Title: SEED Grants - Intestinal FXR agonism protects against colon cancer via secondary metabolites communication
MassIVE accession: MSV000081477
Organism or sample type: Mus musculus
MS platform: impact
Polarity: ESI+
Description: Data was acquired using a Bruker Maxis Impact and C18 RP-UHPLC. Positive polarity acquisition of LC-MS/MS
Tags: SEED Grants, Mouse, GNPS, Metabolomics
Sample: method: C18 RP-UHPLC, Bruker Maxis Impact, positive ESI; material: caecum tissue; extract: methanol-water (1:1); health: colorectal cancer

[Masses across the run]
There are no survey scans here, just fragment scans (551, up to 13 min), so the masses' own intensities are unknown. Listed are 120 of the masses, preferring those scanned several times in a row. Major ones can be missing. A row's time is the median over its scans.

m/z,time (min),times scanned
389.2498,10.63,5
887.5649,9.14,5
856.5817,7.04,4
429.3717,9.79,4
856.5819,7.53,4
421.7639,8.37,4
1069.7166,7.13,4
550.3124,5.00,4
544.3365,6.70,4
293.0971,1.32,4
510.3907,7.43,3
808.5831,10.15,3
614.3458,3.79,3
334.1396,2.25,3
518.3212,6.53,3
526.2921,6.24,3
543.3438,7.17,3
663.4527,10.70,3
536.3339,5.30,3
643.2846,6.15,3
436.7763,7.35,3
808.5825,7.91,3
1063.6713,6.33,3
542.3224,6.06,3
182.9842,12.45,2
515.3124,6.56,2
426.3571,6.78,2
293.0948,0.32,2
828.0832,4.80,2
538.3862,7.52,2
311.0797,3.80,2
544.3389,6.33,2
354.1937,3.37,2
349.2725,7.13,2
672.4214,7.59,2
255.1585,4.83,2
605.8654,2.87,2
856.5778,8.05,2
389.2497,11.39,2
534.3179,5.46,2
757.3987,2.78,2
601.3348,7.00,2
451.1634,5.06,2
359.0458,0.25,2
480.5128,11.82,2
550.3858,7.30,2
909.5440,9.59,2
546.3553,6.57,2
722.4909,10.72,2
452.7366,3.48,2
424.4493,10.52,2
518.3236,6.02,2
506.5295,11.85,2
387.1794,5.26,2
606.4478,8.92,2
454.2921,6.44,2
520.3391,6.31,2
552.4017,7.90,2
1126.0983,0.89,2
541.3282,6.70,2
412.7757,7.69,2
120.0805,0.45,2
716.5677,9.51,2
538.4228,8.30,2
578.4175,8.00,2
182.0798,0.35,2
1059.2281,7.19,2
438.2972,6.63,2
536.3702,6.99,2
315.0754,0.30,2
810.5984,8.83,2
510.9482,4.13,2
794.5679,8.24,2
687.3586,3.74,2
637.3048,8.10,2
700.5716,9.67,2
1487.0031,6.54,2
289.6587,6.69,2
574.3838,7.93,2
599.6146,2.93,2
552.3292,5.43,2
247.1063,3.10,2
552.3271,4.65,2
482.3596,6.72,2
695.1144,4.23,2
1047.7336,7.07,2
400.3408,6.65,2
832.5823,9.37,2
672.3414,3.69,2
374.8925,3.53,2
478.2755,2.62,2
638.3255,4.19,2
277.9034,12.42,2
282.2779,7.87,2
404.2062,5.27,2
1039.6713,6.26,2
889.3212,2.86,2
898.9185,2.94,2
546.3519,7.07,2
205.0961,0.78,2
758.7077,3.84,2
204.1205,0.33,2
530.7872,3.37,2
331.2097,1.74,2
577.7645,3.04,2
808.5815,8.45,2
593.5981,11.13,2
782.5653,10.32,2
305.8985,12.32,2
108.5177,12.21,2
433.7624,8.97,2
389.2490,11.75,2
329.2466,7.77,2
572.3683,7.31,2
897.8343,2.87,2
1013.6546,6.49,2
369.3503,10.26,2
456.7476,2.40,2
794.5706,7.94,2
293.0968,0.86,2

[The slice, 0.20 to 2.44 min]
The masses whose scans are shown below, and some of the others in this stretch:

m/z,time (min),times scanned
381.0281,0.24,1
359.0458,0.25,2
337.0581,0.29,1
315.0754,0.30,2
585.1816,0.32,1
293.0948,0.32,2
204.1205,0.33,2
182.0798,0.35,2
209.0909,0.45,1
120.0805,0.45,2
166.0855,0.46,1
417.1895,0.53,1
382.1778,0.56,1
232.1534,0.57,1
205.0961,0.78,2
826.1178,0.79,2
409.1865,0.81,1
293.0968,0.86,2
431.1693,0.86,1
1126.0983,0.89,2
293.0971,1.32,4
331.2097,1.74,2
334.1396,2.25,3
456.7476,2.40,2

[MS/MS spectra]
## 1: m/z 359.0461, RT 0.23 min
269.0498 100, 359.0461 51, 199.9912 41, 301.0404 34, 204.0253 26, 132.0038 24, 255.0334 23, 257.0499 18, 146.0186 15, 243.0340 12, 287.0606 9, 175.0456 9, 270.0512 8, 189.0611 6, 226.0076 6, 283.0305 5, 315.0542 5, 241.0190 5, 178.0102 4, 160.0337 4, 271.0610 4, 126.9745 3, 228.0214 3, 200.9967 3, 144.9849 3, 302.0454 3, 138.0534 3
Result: Ranked ion formulas (unconfirmed): C11H11N4O10+, score 0.44. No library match.

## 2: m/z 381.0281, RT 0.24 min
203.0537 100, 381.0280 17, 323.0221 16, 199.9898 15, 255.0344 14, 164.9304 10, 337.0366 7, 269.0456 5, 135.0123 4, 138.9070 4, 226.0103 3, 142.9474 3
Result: Ranked ion formulas (unconfirmed): C11H8F3N4O8+, score 0.22. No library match.

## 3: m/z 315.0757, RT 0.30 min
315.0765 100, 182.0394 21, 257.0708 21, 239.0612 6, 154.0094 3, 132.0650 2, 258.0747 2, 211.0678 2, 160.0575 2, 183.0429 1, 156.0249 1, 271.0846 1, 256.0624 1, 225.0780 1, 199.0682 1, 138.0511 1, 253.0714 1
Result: Fragments with one fitting formula: 132.0650 C5H10NO3+. Ranked ion formulas (unconfirmed): C11H15N4O5S+, score 0.19. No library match.

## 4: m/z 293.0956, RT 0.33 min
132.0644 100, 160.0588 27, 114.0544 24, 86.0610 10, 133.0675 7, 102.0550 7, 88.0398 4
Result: EDTA, C10H16N2O8, [M+H]+, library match (level 2). SMILES O=C(O)CN(CCN(CC(=O)O)CC(=O)O)CC(=O)O Stereochemistry is not determined.
Peak assignments:
88.0398 = C3H6NO2+
102.0550 = C4H8NO2+
114.0544 = C5H8NO2+
132.0644 = C5H10NO3+

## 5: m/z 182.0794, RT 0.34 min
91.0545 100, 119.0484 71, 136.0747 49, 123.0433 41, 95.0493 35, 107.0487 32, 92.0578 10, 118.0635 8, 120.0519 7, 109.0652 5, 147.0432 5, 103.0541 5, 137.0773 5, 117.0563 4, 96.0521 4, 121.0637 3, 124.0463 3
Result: Best ion formula, uncertain: C7H13NNaO3+. Possibly formed in the source. (p = 0.82).
Peak assignments:
91.0545 = C7H7+
95.0493 = C6H7O+
107.0487 = C7H7O+
109.0652 = C7H9O+
123.0433 = C7H7O2+

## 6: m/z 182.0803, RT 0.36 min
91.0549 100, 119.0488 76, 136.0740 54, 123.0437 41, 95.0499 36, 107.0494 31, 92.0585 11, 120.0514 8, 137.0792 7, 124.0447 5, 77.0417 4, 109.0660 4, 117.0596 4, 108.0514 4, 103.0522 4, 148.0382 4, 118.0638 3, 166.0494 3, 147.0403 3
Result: Putatively Tyrosine (C9H11NO3, [M+H]+): NC(Cc1ccc(O)cc1)C(=O)O.
Peak assignments:
91.0549 = C7H7+ benzyl/tropylium
107.0494 = C7H7O+ hydroxybenzyl
119.0488 = C8H7O+
123.0437 = C7H7O2+

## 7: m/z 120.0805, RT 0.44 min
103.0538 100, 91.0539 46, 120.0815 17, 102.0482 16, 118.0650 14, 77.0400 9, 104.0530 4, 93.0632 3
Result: Composition C8H10N+; not identified further. (p = 1.00).
Peak assignments:
91.0539 = C7H7+
103.0538 = C8H7+
120.0815 = C8H10N+ (precursor)

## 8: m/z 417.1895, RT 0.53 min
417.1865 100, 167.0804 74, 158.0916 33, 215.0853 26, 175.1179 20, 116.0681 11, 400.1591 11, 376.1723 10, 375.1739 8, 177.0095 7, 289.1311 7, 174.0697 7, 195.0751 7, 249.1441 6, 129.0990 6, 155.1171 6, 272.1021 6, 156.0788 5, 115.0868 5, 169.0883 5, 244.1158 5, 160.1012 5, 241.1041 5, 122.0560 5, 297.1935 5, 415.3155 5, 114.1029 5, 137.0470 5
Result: Fragments with one fitting formula: 158.0916 C6H12N3O2+, 115.0868 C5H11N2O+. No formula scored well. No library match.

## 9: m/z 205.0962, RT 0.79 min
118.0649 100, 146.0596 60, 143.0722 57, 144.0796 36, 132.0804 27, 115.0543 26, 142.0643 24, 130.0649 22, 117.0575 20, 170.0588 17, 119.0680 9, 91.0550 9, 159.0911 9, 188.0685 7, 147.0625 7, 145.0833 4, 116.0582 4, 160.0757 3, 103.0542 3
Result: Tryptophan, C11H12N2O2, [M+H]+, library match (level 2). SMILES NC(Cc1c[nH]c2ccccc12)C(=O)O.
Peak assignments:
115.0543 = C9H7+
117.0575 = C8H7N+•
118.0649 = C8H8N+ from *c1c[nH]c2ccccc12
130.0649 = C9H8N+ indolylmethyl (quinolinium)
132.0804 = C9H10N+ from *Cc1c[nH]c2ccccc12
142.0643 = C10H8N+
143.0722 = C10H9N+•
144.0796 = C10H10N+
146.0596 = C9H8NO+
159.0911 = C10H11N2+ tryptophan immonium
170.0588 = C11H8NO+

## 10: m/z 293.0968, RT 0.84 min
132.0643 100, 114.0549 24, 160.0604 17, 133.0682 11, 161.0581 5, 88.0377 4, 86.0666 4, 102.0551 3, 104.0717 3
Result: Tentatively EDTA, O=C(O)CN(CCN(CC(=O)O)CC(=O)O)CC(=O)O (C10H16N2O8, [M+H]+). This scan alone may not settle the call. (p = 0.60).
Peak assignments:
114.0549 = C5H8NO2+
132.0643 = C5H10NO3+
160.0604 = C6H10NO4+
Chance of each structure for C10H16N2O8 [M+H]+:
60% EDTA, O=C(O)CN(CCN(CC(=O)O)CC(=O)O)CC(=O)O
40% not listed

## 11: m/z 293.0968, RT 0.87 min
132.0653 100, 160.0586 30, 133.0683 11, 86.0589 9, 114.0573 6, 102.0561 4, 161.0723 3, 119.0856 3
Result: Tentatively EDTA, O=C(O)CN(CCN(CC(=O)O)CC(=O)O)CC(=O)O (C10H16N2O8, [M+H]+). (p = 0.60). Likely class: Carboxylic acids and derivatives. This scan alone may not settle the call.
Peak assignments:
86.0589 = C4H8NO+
132.0653 = C5H10NO3+
Chance of each structure for C10H16N2O8 [M+H]+:
60% EDTA, O=C(O)CN(CCN(CC(=O)O)CC(=O)O)CC(=O)O
40% not listed

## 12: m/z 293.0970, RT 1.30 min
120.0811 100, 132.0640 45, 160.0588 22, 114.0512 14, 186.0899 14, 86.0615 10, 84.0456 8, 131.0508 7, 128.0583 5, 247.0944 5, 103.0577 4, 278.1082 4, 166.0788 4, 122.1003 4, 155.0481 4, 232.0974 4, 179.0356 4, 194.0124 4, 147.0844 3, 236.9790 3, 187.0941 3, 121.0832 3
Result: Best ion formula, uncertain: C10H17N2O8+. This scan alone may not settle the call.

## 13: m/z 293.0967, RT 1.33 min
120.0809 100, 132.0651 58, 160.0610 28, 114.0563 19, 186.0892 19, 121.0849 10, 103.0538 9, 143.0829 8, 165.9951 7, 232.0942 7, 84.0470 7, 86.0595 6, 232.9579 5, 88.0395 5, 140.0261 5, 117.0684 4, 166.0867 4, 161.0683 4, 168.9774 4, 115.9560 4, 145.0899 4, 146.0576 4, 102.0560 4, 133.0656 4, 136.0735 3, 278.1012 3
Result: Tentatively EDTA, O=C(O)CN(CCN(CC(=O)O)CC(=O)O)CC(=O)O (C10H16N2O8, [M+H]+). (p = 0.67).
Peak assignments:
86.0595 = C4H8NO+
88.0395 = C3H6NO2+
103.0538 = C8H7+
120.0809 = C8H10N+
132.0651 = C5H10NO3+
160.0610 = C6H10NO4+
166.0867 = C9H12NO2+
Chance of each structure for C10H16N2O8 [M+H]+:
67% EDTA, O=C(O)CN(CCN(CC(=O)O)CC(=O)O)CC(=O)O
4% O=COCN(CCN(CC(=O)O)CC(=O)O)CC(=O)O
4% O=CC(O)N(CCN(CC(=O)O)CC(=O)O)CC(=O)O
25% not listed

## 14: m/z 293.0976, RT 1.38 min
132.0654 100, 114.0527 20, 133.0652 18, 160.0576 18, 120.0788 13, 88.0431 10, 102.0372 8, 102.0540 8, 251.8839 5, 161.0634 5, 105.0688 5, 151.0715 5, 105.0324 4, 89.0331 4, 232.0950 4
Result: Likely EDTA, O=C(O)CN(CCN(CC(=O)O)CC(=O)O)CC(=O)O (C10H16N2O8, [M+H]+). (p = 0.70). Likely class: Carboxylic acids and derivatives.
Peak assignments:
102.0540 = C4H8NO2+
105.0324 = C7H5O+
105.0688 = C8H9+
132.0654 = C5H10NO3+
133.0652 = C9H9O+
151.0715 = C4H11N2O4+
Chance of each structure for C10H16N2O8 [M+H]+:
70% EDTA, O=C(O)CN(CCN(CC(=O)O)CC(=O)O)CC(=O)O
6% O=CC(O)N(CCN(CC(=O)O)CC(=O)O)CC(=O)O
24% not listed

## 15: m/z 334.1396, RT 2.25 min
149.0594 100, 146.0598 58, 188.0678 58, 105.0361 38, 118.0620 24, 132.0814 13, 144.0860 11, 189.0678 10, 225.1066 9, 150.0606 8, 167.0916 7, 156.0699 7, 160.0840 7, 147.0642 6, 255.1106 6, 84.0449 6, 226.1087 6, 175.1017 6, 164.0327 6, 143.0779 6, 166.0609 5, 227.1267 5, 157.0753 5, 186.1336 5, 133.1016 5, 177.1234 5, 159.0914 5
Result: [M+H]+ of C16H19N3O5; a weak lead is Golotimod, NC(CCC(=O)NC(Cc1c[nH]c2ccccc12)C(=O)O)C(=O)O or something close to it. (p = 0.65). Likely class: Carboxylic acids and derivatives. This scan alone may not settle the call.
Peak assignments:
84.0449 = C4H6NO+
132.0814 = C9H10N+
133.1016 = C10H13+
146.0598 = C9H8NO+
149.0594 = C9H9O2+
157.0753 = C10H9N2+
159.0914 = C10H11N2+
166.0609 = C7H8N3O2+
167.0916 = C6H15O5+
Chance of each structure for C16H19N3O5 [M+H]+:
25% Golotimod, NC(CCC(=O)NC(Cc1c[nH]c2ccccc12)C(=O)O)C(=O)O
5% O=C(CCCC(=O)NC(Cc1c[nH]c2ccccc12)C(=O)O)NO
70% not listed

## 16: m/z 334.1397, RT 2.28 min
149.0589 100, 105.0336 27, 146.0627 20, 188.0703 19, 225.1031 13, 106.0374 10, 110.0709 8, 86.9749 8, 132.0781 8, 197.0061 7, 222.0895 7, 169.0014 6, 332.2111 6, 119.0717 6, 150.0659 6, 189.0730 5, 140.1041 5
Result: [M+H]+ of C16H19N3O5; a weak lead is Golotimod, NC(CCC(=O)NC(Cc1c[nH]c2ccccc12)C(=O)O)C(=O)O or something close to it. This scan alone may not settle the call. (p = 0.61).
Peak assignments:
105.0336 = C7H5O+
110.0709 = C5H8N3+
149.0589 = C9H9O2+
150.0659 = C7H8N3O+
188.0703 = C11H10NO2+
Chance of each structure for C16H19N3O5 [M+H]+:
23% Golotimod, NC(CCC(=O)NC(Cc1c[nH]c2ccccc12)C(=O)O)C(=O)O
5% O=C(CCCC(=O)NC(Cc1c[nH]c2ccccc12)C(=O)O)NO
72% not listed

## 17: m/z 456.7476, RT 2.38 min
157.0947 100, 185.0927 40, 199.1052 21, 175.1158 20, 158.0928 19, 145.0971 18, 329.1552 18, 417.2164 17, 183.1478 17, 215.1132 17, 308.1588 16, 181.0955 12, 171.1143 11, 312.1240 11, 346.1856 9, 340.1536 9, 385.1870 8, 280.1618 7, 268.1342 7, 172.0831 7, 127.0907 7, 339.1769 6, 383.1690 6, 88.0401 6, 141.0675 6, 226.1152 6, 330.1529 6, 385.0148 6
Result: Fragments with one fitting formula: 145.0971 C6H13N2O2+. No formula scored well. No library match.

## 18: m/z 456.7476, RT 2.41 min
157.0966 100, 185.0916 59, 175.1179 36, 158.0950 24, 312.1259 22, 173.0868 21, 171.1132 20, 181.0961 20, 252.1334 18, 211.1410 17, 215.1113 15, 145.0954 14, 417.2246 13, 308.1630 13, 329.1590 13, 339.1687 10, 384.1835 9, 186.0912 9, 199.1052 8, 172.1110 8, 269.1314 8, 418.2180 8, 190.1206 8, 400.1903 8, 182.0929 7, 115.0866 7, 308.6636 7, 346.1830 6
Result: Fragments with one fitting formula: 172.1110 C12H14N+, 115.0866 C5H11N2O+. No formula scored well. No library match.

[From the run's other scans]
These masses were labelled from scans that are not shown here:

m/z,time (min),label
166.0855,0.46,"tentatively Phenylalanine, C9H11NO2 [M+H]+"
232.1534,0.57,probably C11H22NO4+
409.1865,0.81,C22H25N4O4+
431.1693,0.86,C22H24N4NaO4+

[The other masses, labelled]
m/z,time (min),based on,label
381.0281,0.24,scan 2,unknown
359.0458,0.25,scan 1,unknown
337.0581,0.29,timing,"probably [M+2Na-H]+ of the molecule that gives 293.0948 (putatively EDTA), usually a lab contaminant"
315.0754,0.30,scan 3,unknown
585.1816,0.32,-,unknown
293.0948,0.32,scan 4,"putatively EDTA, C10H16N2O8 [M+H]+, usually a lab contaminant"
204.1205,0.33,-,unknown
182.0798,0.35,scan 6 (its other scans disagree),"putatively Tyrosine, C9H11NO3 [M+H]+"
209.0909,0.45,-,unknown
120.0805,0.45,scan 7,C8H10N+
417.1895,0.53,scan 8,unknown
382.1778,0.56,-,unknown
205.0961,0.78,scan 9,"putatively Tryptophan, C11H12N2O2 [M+H]+"
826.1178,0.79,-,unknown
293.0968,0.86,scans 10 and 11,"tentatively EDTA, C10H16N2O8 [M+H]+, usually a lab contaminant"
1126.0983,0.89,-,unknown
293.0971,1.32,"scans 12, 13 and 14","likely EDTA, C10H16N2O8 [M+H]+, usually a lab contaminant"
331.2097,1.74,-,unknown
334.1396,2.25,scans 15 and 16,"tentatively Golotimod or an isomer, C16H19N3O5 [M+H]+"
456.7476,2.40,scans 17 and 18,unknown

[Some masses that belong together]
- At 0.32 min, 2 masses probably come from one molecule, putatively EDTA (C10H16N2O8), usually a lab contaminant: 293.0948 [M+H]+ and 337.0581 [M+2Na-H]+.